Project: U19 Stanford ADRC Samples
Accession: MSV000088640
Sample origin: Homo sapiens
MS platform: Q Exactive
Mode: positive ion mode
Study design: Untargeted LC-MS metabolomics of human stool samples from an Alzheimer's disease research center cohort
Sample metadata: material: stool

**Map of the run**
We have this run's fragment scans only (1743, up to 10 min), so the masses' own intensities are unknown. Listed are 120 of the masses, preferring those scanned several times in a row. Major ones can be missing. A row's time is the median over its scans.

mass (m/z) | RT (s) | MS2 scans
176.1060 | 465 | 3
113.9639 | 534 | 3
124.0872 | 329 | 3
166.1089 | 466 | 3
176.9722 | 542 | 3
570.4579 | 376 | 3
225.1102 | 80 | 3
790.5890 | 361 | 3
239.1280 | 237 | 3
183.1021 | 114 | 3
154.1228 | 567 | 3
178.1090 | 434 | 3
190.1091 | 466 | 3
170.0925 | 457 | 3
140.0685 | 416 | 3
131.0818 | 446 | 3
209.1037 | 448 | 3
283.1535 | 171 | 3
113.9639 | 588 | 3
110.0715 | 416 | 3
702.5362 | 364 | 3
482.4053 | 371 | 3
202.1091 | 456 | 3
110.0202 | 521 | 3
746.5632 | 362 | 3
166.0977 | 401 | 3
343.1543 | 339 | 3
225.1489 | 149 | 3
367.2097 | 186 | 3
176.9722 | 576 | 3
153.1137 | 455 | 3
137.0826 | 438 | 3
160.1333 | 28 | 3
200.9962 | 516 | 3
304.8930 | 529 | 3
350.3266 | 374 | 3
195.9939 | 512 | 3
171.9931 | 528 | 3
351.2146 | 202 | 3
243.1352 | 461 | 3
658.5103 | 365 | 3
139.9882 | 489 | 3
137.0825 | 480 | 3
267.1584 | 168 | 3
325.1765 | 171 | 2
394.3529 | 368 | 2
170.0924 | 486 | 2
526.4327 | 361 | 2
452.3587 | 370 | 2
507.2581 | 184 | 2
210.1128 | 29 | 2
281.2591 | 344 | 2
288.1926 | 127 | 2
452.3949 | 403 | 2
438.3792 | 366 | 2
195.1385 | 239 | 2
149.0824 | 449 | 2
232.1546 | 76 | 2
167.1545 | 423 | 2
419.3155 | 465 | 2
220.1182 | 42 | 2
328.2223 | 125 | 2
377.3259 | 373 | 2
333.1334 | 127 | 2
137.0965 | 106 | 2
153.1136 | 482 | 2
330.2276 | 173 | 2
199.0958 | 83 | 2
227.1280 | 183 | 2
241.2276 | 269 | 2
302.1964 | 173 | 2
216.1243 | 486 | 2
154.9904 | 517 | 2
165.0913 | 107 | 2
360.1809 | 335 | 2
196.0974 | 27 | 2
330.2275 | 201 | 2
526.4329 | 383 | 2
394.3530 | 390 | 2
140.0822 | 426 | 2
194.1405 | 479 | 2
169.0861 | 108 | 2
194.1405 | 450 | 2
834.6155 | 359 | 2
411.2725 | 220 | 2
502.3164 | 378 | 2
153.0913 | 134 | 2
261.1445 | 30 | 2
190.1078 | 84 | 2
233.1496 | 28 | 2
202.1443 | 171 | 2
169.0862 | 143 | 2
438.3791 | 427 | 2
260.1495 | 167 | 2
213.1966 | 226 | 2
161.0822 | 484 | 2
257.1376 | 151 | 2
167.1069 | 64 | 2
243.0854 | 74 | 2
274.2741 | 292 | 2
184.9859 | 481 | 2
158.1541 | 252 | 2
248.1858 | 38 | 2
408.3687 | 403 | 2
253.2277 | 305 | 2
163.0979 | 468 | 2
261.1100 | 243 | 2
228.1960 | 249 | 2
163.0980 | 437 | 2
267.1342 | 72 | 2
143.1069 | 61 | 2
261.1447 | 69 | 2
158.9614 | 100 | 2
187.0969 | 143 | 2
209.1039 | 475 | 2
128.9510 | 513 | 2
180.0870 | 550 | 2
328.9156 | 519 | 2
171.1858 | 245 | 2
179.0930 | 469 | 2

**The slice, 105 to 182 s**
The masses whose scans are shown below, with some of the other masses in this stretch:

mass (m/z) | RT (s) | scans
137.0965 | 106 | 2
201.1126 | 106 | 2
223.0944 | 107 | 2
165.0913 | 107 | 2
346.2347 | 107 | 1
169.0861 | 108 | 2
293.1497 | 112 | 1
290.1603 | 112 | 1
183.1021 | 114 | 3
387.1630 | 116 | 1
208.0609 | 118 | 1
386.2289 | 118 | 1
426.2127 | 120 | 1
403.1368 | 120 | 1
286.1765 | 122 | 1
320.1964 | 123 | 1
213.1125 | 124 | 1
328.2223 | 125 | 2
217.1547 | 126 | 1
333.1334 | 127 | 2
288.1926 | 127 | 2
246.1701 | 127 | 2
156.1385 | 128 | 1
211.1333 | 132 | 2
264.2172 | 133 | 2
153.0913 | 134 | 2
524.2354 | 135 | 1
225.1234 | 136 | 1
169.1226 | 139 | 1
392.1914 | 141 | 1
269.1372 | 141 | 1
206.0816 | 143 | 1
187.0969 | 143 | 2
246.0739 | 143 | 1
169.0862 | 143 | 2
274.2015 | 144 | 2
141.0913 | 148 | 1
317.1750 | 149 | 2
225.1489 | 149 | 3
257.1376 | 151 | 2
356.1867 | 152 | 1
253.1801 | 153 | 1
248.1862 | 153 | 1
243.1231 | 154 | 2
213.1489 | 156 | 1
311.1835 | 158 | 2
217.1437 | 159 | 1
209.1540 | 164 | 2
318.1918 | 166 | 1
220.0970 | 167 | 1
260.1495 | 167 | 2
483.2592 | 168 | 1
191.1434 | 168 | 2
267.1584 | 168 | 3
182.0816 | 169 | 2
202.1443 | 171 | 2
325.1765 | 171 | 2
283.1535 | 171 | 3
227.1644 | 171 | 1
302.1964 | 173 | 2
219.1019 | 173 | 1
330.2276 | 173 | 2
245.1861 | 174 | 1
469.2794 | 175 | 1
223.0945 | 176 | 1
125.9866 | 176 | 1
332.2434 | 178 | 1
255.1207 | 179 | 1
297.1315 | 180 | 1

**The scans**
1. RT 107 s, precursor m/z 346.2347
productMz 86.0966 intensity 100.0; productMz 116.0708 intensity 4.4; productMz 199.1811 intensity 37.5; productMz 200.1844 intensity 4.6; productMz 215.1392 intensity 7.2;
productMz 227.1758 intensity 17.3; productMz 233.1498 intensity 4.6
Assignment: C16H32N3O5+; most likely C16H31N3O5 as [M+H]+. No structure assigned. Class: Polypeptides.
Fragment ions: 233.1498 C10H21N2O4+ | 227.1758 C12H23N2O2+ | 215.1392 C10H19N2O3+ | 199.1811 C11H23N2O+ | 116.0708 C5H10NO2+ | 86.0966 C5H12N+

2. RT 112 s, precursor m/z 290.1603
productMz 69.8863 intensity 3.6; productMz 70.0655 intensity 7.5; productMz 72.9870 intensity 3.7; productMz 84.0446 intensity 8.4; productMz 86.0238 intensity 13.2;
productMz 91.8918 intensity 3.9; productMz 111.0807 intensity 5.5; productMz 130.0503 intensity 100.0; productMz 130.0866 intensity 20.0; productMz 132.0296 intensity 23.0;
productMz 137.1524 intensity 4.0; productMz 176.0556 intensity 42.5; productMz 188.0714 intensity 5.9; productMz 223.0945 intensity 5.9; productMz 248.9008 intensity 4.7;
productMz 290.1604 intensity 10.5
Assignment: C13H24NO6+; most likely C13H23NO6 as [M+H]+. No structure assigned. Class: Carboxylic acids and derivatives.
Ranked candidates for C13H23NO6 [M+H]+: 0.13 2-(3-hydroxyoctanoylamino)pentanedioic acid, CCCCCC(O)CC(=O)NC(CCC(=O)O)C(=O)O (in silico) | 0.06 O=C(O)CCC(NC(=O)CCCCCCCO)C(=O)O (in silico) | 0.81 other
Fragment ions: 290.1604 precursor | 188.0714 C11H10NO2+ | 176.0556 C6H10NO5+ | 132.0296 C4H6NO4+ | 130.0866 C6H12NO2+ | 130.0503 C5H8NO3+ | 111.0807 C7H11O+ | 86.0238 C3H4NO2+ | 84.0446 C4H6NO+ | 70.0655 C4H8N+

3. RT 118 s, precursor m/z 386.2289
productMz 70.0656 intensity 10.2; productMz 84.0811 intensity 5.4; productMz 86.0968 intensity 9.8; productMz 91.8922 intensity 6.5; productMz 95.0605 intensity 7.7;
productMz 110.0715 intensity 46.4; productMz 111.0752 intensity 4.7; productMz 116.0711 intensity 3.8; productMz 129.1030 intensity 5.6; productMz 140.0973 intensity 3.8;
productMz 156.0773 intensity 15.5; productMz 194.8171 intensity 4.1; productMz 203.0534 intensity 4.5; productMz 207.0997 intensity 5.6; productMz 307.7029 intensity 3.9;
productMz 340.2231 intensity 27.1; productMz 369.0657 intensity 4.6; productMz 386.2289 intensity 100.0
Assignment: Ion formula probably C18H32N3O6+.
Fragment ions: 386.2289 precursor | 340.2231 C17H30N3O4+ (CH2O2 lost) | 207.0997 C10H13N3O2+• | 156.0773 C6H10N3O2+ | 129.1030 C6H13N2O+ | 116.0711 C5H10NO2+ | 110.0715 C5H8N3+ | 95.0605 C5H7N2+ | 86.0968 C5H12N+ | 84.0811 C5H10N+ | 70.0656 C4H8N+

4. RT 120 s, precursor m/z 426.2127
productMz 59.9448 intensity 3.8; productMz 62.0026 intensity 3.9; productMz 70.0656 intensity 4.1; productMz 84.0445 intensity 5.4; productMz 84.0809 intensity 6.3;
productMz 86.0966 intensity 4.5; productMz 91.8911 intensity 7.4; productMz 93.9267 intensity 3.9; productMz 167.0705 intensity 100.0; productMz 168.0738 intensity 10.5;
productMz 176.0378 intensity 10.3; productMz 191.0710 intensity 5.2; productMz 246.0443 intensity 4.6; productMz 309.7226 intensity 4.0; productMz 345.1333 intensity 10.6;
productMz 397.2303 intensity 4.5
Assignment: C21H32NO8+; most likely C21H28O8 as [M+NH4]+. No structure assigned.
Fragment ions: 345.1333 C19H21O6+ | 191.0710 C11H11O3+ | 167.0705 C9H11O3+

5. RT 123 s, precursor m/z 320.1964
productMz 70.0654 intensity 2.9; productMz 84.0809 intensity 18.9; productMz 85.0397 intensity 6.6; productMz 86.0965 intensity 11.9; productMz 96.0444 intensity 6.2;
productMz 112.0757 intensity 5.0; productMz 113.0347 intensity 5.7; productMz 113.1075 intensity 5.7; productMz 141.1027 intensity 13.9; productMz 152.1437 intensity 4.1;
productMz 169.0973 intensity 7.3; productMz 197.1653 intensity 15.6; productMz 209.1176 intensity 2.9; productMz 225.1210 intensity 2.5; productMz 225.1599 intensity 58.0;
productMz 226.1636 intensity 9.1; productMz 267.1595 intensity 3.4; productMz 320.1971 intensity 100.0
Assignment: Ion formula C17H26N3O3+; adduct and structure open.
Fragment ions: 320.1971 precursor | 225.1599 C12H21N2O2+ (C5H5NO lost) | 209.1176 C12H17O3+ | 197.1653 C11H21N2O+ | 169.0973 C8H13N2O2+ | 152.1437 C10H18N+ | 141.1027 C7H13N2O+ | 113.1075 C6H13N2+ | 113.0347 C4H5N2O2+ | 112.0757 C6H10NO+ | 96.0444 C5H6NO+ | 86.0965 C5H12N+ | 85.0397 C3H5N2O+ | 84.0809 C5H10N+ | 70.0654 C4H8N+

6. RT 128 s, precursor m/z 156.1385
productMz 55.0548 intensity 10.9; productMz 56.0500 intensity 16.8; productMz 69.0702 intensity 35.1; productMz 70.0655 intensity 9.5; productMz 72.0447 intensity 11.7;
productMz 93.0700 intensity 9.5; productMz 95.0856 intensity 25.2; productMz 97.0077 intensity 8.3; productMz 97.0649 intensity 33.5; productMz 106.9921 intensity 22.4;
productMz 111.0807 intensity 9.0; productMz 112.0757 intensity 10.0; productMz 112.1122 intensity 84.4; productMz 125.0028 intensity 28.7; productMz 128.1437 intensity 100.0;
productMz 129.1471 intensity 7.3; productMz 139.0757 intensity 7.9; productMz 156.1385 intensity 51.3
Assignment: Ion formula C9H18NO+; adduct and structure open.
Fragment ions: 156.1385 precursor | 128.1437 C8H18N+ (CO lost) | 112.1122 C7H14N+ (C2H4O lost) | 112.0757 C6H10NO+ (C3H8 lost) | 111.0807 C7H11O+ (C2H7N lost) | 97.0649 C6H9O+ (C3H9N lost) | 95.0856 C7H11+ (C2H7NO lost) | 93.0700 C7H9+ | 72.0447 C3H6NO+ (C6H12 lost) | 70.0655 C4H8N+ (C5H10O lost) | 69.0702 C5H9+ (C4H9NO lost) | 56.0500 C3H6N+ | 55.0548 C4H7+

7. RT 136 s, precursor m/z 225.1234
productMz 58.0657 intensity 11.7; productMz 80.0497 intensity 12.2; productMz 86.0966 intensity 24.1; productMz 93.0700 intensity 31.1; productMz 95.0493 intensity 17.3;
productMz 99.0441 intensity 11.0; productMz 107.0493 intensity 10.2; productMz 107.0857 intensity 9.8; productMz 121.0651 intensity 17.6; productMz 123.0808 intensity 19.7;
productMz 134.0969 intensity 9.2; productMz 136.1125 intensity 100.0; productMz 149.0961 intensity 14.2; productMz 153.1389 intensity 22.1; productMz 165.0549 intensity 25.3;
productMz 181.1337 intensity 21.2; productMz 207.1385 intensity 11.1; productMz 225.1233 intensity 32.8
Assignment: C11H17N2O3+; most likely C11H16N2O3 as [M+H]+. No structure assigned. This scan alone may not settle the call.
Ranked candidates for C11H16N2O3 [M+H]+: 0.07 NCCNC(Cc1ccc(O)cc1)C(=O)O (in silico) | 0.03 Cc1nc2n(c(=O)c1CCO)CCCC2O | 0.90 other
Fragment ions: 225.1233 precursor | 181.1337 C10H17N2O+ (CO2 lost) | 165.0549 C9H9O3+ (C2H8N2 lost) | 153.1389 C9H17N2+ (C2O3 lost) | 149.0961 C10H13O+ (CH4N2O2 lost) | 136.1125 C9H14N+ (C2H3NO3 lost) | 134.0969 C9H12N+ (C2H5NO3 lost) | 123.0808 C8H11O+ | 121.0651 C8H9O+ | 107.0857 C8H11+ | 107.0493 C7H7O+ | 99.0441 C5H7O2+ | 95.0493 C6H7O+ | 93.0700 C7H9+ | 86.0966 C5H12N+ | 80.0497 C5H6N+ | 58.0657 C3H8N+

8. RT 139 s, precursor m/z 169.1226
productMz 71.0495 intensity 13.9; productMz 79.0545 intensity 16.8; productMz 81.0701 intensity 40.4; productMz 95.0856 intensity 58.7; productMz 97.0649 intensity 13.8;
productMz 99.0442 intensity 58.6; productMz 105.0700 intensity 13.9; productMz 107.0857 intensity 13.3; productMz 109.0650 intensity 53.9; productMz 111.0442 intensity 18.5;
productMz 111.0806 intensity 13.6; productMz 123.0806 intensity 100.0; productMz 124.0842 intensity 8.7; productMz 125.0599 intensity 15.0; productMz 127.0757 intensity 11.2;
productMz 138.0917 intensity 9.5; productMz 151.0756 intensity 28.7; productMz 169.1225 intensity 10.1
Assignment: C10H17O2+; most likely C10H16O2 as [M+H]+. No structure assigned.
Fragment ions: 169.1225 precursor | 127.0757 C7H11O2+ (C3H6 lost) | 125.0599 C7H9O2+ (C3H8 lost) | 123.0806 C8H11O+ (C2H6O lost) | 111.0806 C7H11O+ (C3H6O lost) | 111.0442 C6H7O2+ (C4H10 lost) | 109.0650 C7H9O+ (C3H8O lost) | 107.0857 C8H11+ (C2H6O2 lost) | 105.0700 C8H9+ | 99.0442 C5H7O2+ (C5H10 lost) | 97.0649 C6H9O+ (C4H8O lost) | 95.0856 C7H11+ (C3H6O2 lost) | 81.0701 C6H9+ (C4H8O2 lost) | 79.0545 C6H7+ (C4H10O2 lost) | 71.0495 C4H7O+ (C6H10O lost)

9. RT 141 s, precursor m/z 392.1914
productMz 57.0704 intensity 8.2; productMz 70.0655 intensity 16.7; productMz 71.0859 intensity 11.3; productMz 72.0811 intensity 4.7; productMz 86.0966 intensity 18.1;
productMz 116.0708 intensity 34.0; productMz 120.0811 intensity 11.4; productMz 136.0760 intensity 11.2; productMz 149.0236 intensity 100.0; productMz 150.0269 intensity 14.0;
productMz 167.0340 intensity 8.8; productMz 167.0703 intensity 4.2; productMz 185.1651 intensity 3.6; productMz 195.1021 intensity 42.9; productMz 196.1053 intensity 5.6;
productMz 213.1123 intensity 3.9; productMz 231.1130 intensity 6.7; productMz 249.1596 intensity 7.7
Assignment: Ion formula C17H30NO9+; adduct and structure open.
Fragment ions: 195.1021 C11H15O3+ | 167.0703 C9H11O3+ | 167.0340 C8H7O4+ | 149.0236 C8H5O3+ | 71.0859 C5H11+ | 57.0704 C4H9+

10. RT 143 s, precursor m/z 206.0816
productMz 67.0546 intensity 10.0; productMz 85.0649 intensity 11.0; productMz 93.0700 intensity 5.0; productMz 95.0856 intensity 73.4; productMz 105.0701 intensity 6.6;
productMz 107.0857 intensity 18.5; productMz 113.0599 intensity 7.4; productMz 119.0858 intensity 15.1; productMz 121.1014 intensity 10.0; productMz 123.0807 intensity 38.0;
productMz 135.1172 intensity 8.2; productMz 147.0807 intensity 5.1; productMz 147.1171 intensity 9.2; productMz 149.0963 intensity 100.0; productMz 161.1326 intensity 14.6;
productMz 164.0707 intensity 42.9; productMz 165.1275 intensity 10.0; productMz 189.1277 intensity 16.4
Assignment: Ion formula probably C11H12NO3+.

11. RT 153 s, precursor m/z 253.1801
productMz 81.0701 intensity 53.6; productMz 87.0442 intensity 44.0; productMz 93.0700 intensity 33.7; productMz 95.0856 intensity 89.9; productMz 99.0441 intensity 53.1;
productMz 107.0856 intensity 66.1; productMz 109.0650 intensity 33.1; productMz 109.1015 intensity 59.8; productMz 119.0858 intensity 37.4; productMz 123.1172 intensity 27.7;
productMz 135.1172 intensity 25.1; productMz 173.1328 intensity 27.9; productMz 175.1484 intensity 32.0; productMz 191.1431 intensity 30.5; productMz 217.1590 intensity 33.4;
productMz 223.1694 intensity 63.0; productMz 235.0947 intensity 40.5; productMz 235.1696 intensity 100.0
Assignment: C15H25O3+; most likely C15H24O3 as [M+H]+. No structure assigned.
Fragment ions: 235.1696 C15H23O2+ (H2O lost) | 223.1694 C14H23O2+ (CH2O lost) | 217.1590 C15H21O+ (2 H2O lost) | 191.1431 C13H19O+ (C2H6O2 lost) | 175.1484 C13H19+ (C2H6O3 lost) | 173.1328 C13H17+ | 135.1172 C10H15+ | 123.1172 C9H15+ | 119.0858 C9H11+ | 109.1015 C8H13+ | 109.0650 C7H9O+ | 107.0856 C8H11+ | 99.0441 C5H7O2+ | 95.0856 C7H11+ | 93.0700 C7H9+ | 87.0442 C4H7O2+ | 81.0701 C6H9+

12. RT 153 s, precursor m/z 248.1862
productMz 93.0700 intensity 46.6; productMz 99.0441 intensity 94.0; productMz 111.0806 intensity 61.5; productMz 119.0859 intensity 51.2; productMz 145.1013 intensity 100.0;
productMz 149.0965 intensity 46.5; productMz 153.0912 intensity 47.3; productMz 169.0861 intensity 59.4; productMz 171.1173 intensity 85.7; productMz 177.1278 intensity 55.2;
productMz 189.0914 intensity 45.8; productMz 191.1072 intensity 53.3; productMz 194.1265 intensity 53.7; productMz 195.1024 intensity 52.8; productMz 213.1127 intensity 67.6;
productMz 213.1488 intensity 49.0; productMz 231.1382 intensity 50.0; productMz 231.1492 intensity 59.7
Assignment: Ion formula probably C12H26NO4+.
Fragment ions: 213.1488 C12H21O3+ (H2O + NH3 lost) | 177.1278 C12H17O+ | 153.0912 C9H13O2+ | 149.0965 C10H13O+ | 145.1013 C11H13+ | 119.0859 C9H11+ | 111.0806 C7H11O+ | 99.0441 C5H7O2+ | 93.0700 C7H9+

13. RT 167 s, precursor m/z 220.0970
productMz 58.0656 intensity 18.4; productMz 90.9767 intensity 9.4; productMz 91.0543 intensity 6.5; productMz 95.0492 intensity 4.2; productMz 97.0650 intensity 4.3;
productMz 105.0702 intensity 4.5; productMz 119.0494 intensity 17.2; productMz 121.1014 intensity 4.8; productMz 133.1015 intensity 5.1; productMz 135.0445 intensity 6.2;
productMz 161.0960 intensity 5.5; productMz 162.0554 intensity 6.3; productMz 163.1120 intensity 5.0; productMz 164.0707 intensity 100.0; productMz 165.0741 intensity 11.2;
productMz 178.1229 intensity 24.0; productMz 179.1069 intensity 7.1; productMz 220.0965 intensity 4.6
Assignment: Ion formula C12H14NO3+; adduct and structure open.
Fragment ions: 220.0965 precursor | 164.0707 C9H10NO2+ (C3H4O lost) | 162.0554 C9H8NO2+ (C3H6O lost) | 161.0960 C11H13O+ (CHNO2 lost) | 135.0445 C8H7O2+ (C4H7NO lost) | 133.1015 C10H13+ (C2HNO3 lost) | 121.1014 C9H13+ (C3HNO3 lost) | 119.0494 C8H7O+ | 105.0702 C8H9+ | 97.0650 C6H9O+ | 95.0492 C6H7O+ | 91.0543 C7H7+ | 58.0656 C3H8N+

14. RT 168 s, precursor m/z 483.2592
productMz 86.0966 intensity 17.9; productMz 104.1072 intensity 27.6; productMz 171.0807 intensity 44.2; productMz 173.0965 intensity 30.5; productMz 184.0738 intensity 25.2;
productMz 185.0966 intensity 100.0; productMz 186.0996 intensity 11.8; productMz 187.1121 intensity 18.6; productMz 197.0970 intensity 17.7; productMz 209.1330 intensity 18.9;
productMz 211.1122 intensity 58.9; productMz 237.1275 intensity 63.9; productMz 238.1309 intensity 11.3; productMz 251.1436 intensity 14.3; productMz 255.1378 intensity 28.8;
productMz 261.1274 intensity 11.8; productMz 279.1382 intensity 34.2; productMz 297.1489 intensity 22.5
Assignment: By mass alone: 104.1072 C5H14NO+, 86.0966 C5H12N+. Often a marker: 104.1072 (choline); isomers are possible.

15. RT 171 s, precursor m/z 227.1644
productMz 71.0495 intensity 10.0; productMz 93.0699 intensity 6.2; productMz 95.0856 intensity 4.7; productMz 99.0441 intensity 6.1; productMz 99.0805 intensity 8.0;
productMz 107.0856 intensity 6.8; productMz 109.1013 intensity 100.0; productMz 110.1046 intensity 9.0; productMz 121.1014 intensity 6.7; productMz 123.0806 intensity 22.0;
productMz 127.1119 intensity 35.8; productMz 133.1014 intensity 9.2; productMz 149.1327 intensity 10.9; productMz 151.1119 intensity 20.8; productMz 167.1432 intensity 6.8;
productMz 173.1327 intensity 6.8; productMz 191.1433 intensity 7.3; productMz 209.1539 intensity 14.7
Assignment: Level 3: related to the [M+H]+ ion of 6-[(2Z)-pent-2-en-1-yl]oxan-2-one, CCC=CCC1CCCC(=O)O1, with +C3H6O (+58.0419 Da). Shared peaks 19, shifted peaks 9. Formula C13H22O3, [M+H]+. The scaffold is a hypothesis.
Fragment ions: 209.1539 C13H21O2+ (H2O lost) | 191.1433 C13H19O+ (2 H2O lost) | 167.1432 C11H19O+ (C2H4O2 lost) | 151.1119 C10H15O+ (C3H8O2 lost) | 133.1014 C10H13+ | 127.1119 C8H15O+ | 123.0806 C8H11O+ | 109.1013 C8H13+ | 107.0856 C8H11+ | 99.0441 C5H7O2+ | 95.0856 C7H11+ | 93.0699 C7H9+ | 71.0495 C4H7O+

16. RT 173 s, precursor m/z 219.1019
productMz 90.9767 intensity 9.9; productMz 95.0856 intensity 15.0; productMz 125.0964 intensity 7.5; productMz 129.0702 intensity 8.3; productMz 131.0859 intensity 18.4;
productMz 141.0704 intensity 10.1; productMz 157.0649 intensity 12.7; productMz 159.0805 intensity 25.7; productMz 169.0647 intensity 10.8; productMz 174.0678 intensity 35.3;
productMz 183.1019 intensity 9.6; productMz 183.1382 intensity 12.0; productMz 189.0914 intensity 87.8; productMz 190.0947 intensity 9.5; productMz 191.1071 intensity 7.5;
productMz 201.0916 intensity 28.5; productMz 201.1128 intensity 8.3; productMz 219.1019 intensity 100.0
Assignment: Ion formula C13H15O3+; adduct and structure open.
Fragment ions: 219.1019 precursor | 201.0916 C13H13O2+ (H2O lost) | 191.1071 C12H15O2+ (CO lost) | 189.0914 C12H13O2+ (CH2O lost) | 174.0678 C11H10O2+• | 169.0647 C12H9O+ | 159.0805 C11H11O+ (C2H4O2 lost) | 157.0649 C11H9O+ (C2H6O2 lost) | 141.0704 C11H9+ (C2H6O3 lost) | 131.0859 C10H11+ (C3H4O3 lost) | 129.0702 C10H9+ (C3H6O3 lost) | 95.0856 C7H11+

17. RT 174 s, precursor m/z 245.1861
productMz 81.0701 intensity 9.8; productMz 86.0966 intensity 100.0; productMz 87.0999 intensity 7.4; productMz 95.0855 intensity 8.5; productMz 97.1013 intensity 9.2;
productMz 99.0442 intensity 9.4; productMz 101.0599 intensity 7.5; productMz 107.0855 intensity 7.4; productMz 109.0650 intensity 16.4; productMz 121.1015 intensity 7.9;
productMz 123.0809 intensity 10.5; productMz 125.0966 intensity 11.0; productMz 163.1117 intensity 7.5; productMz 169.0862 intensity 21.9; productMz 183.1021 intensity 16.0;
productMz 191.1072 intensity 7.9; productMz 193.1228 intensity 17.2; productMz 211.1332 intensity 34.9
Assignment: C12H25N2O3+; most likely C12H24N2O3 as [M+H]+. No structure assigned.
Ranked candidates for C12H24N2O3 [M+H]+: 0.08 Leucylleucine, CC(C)CC(N)C(=O)NC(CC(C)C)C(=O)O | 0.07 H-Leu-Ile-OH, CCC(C)C(NC(=O)C(N)CC(C)C)C(=O)O | 0.04 Isoleucylisoleucine, CCC(C)C(N)C(=O)NC(C(=O)O)C(C)CC | 0.81 other
Fragment ions: 163.1117 C11H15O+ | 125.0966 C8H13O+ | 123.0809 C8H11O+ | 121.1015 C9H13+ | 109.0650 C7H9O+ | 107.0855 C8H11+ | 101.0599 C5H9O2+ | 99.0442 C5H7O2+ | 97.1013 C7H13+ | 95.0855 C7H11+ | 86.0966 C5H12N+ | 81.0701 C6H9+

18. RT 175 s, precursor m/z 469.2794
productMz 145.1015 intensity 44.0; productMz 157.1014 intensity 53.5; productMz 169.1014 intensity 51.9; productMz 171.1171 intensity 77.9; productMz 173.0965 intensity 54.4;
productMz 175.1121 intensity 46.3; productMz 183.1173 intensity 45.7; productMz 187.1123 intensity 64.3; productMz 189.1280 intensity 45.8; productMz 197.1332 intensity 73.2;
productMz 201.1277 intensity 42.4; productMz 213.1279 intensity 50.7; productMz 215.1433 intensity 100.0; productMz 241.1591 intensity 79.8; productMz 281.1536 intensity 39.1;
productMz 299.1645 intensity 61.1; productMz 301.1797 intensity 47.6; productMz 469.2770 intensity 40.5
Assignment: By mass alone: 171.1171 C13H15+, 169.1014 C13H13+, 157.1014 C12H13+, 145.1015 C11H13+.

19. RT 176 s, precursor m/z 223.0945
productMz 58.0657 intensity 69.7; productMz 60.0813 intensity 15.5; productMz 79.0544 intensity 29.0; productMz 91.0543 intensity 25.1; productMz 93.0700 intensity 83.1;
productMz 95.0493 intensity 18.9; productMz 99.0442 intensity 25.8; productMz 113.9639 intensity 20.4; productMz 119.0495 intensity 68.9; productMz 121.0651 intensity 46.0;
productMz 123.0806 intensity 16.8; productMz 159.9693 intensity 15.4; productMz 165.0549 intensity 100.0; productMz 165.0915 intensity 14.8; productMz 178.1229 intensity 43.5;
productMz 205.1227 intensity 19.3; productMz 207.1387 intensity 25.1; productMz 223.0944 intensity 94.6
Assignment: C10H16NaO4+; most likely C10H16O4 as [M+Na]+. No structure assigned.
Ranked candidates for C10H16O4 [M+Na]+: 0.30 Camphoric acid, CC1(C(=O)O)CCC(C(=O)O)C1(C)C | 0.70 other
Fragment ions: 223.0944 precursor | 165.0915 C10H13O2+ | 123.0806 C8H11O+ | 121.0651 C8H9O+ | 119.0495 C8H7O+ | 99.0442 C5H7O2+ | 95.0493 C6H7O+ | 93.0700 C7H9+ | 91.0543 C7H7+ | 79.0544 C6H7+

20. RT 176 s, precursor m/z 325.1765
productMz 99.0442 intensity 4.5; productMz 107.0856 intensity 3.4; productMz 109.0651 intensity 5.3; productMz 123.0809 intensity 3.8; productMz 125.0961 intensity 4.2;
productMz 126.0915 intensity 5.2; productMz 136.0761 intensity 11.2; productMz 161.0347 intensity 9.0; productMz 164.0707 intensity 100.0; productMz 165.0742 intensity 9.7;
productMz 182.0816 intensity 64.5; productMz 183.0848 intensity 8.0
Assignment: Ion formula probably C16H25N2O5+. This spectrum alone may not be enough to confirm it.
Fragment ions: 182.0816 C9H12NO3+ | 164.0707 C9H10NO2+ | 161.0347 C8H5N2O2+ | 136.0761 C8H10NO+ | 126.0915 C7H12NO+ | 125.0961 C8H13O+ | 109.0651 C7H9O+ | 99.0442 C5H7O2+

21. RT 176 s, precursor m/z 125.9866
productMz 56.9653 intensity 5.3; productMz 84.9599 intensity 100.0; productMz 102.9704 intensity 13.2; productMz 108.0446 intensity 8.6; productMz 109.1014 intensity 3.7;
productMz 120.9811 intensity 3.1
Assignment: Reads as calcium adduct ion (CaC3H4NO2+).

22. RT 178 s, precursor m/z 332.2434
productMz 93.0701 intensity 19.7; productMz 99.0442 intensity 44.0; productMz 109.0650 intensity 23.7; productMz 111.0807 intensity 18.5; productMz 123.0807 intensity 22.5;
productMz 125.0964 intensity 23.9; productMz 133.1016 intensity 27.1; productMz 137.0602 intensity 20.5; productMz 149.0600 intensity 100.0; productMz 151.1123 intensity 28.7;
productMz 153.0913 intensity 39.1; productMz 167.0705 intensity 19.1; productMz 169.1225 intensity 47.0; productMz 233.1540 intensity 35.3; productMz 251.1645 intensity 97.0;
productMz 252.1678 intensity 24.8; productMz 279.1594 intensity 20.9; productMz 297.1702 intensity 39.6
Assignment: Candidate ion formulas, none certain: C17H34NO5+, score 0.54. If C17H34NO5+: assigned product ions: 251.1645 C15H23O3+, 233.1540 C15H21O2+, 169.1225 C10H17O2+, 167.0705 C9H11O3+, 153.0913 C9H13O2+, 151.1123 C10H15O+, 149.0600 C9H9O2+, 137.0602 C8H9O2+, 133.1016 C10H13+, 125.0964 C8H13O+, 123.0807 C8H11O+, 111.0807 C7H11O+, 109.0650 C7H9O+, 99.0442 C5H7O2+, 93.0701 C7H9+.

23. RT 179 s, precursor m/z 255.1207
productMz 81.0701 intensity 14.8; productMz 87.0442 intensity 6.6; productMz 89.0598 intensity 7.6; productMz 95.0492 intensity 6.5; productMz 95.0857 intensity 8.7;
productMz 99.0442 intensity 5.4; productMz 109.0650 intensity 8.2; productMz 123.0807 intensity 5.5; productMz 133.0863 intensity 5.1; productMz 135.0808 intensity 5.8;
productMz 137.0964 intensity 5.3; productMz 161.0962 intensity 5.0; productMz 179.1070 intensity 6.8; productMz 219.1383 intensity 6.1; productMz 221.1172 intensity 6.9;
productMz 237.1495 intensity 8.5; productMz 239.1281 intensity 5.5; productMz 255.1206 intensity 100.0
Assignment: C11H20NaO5+; most likely C11H20O5 as [M+Na]+. No structure assigned.
Fragment ions: 255.1206 precursor | 179.1070 C11H15O2+ | 161.0962 C11H13O+ | 137.0964 C9H13O+ | 135.0808 C9H11O+ | 133.0863 C6H13O3+ | 123.0807 C8H11O+ | 109.0650 C7H9O+ | 99.0442 C5H7O2+ | 95.0857 C7H11+ | 95.0492 C6H7O+ | 89.0598 C4H9O2+ | 87.0442 C4H7O2+ | 81.0701 C6H9+

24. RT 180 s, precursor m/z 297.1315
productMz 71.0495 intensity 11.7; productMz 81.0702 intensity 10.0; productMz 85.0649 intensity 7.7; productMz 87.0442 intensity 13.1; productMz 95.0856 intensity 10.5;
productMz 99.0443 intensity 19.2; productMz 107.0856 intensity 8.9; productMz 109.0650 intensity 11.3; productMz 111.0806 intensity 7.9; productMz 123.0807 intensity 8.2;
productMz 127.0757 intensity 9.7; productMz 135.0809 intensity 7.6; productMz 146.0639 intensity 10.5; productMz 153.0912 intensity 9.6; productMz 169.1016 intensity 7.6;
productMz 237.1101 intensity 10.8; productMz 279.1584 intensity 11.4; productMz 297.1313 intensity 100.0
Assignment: Losses from the precursor: C2H4O2 to 237.1101. By mass alone: 169.1016 C13H13+, 135.0809 C9H11O+, 127.0757 C7H11O2+, 123.0807 C8H11O+, 111.0806 C7H11O+, 109.0650 C7H9O+, 107.0856 C8H11+, 99.0443 C5H7O2+, 95.0856 C7H11+, 87.0442 C4H7O2+, 85.0649 C5H9O+, 81.0702 C6H9+, 71.0495 C4H7O+.

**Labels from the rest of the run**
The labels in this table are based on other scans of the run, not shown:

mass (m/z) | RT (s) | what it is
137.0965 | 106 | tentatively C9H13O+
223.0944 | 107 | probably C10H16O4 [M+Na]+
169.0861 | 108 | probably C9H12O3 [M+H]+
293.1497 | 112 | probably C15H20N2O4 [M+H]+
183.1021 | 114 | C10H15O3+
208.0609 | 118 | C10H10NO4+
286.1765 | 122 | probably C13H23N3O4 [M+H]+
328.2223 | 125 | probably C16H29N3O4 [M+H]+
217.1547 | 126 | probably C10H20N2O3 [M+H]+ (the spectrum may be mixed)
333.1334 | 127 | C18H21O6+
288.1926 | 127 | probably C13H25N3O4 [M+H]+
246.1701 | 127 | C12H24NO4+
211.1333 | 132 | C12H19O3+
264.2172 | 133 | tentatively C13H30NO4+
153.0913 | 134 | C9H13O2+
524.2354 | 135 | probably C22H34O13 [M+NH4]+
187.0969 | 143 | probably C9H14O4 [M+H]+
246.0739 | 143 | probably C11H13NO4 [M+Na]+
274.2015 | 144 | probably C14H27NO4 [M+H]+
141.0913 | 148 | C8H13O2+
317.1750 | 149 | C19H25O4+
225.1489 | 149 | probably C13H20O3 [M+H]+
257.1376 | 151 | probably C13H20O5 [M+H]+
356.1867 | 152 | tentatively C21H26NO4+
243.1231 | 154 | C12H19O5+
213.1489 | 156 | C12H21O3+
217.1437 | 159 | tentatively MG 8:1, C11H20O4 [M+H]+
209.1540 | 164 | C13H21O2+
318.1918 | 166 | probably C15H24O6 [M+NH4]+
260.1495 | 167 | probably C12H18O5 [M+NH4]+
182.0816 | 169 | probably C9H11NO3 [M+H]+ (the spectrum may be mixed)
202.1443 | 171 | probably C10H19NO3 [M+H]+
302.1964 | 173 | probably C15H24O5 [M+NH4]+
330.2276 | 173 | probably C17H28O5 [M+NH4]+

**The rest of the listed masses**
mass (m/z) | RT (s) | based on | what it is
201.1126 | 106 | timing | probably [M+H]+ of the molecule that gives 223.0944 (C10H16O4)
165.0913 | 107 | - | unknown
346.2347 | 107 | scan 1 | probably C16H31N3O5 [M+H]+
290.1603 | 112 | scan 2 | probably C13H23NO6 [M+H]+
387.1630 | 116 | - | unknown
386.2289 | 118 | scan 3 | tentatively C18H32N3O6+
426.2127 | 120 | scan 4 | probably C21H28O8 [M+NH4]+
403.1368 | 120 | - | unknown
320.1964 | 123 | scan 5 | C17H26N3O3+
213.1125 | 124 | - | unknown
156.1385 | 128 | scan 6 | C9H18NO+
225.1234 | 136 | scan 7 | probably C11H16N2O3 [M+H]+
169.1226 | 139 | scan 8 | probably C10H16O2 [M+H]+
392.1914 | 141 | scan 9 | C17H30NO9+
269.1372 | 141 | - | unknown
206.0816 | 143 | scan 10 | tentatively C11H12NO3+
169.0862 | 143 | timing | probably [M+H-H2O]+ of the molecule that gives 187.0969 (C9H14O4)
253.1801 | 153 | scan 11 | probably C15H24O3 [M+H]+
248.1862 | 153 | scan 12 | tentatively C12H26NO4+
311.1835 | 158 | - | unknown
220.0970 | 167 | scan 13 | C12H14NO3+
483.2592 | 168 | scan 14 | unknown
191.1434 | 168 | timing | probably [M+H-2H2O]+ of the molecule that gives 227.1644 (C13H22O3)
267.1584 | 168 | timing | probably [M+H-H2O]+ of the molecule that gives 302.1964 (C15H24O5)
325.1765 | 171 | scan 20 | tentatively C16H25N2O5+
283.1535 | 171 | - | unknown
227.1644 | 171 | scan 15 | probably C13H22O3 [M+H]+
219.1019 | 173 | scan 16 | C13H15O3+
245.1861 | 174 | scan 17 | probably C12H24N2O3 [M+H]+
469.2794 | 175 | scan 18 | unknown
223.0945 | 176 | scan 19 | probably C10H16O4 [M+Na]+
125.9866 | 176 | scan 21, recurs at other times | probably a calcium adduct ion (perhaps background, or a peak's tail)
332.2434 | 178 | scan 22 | unknown
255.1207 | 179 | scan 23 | probably C11H20O5 [M+Na]+
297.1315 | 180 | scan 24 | unknown

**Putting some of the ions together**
- At 107 s, 2 masses probably come from one molecule, C10H16O4: 223.0944 [M+Na]+ and 201.1126 [M+H]+.
- At 143 s, 2 masses probably come from one molecule, C9H14O4: 187.0969 [M+H]+ and 169.0862 [M+H-H2O]+.
- At 171 s, 2 masses probably come from one molecule, C13H22O3: 227.1644 [M+H]+ and 191.1434 [M+H-2H2O]+.
- At 173 s, 2 masses probably come from one molecule, C15H24O5: 302.1964 [M+NH4]+ and 267.1584 [M+H-H2O]+.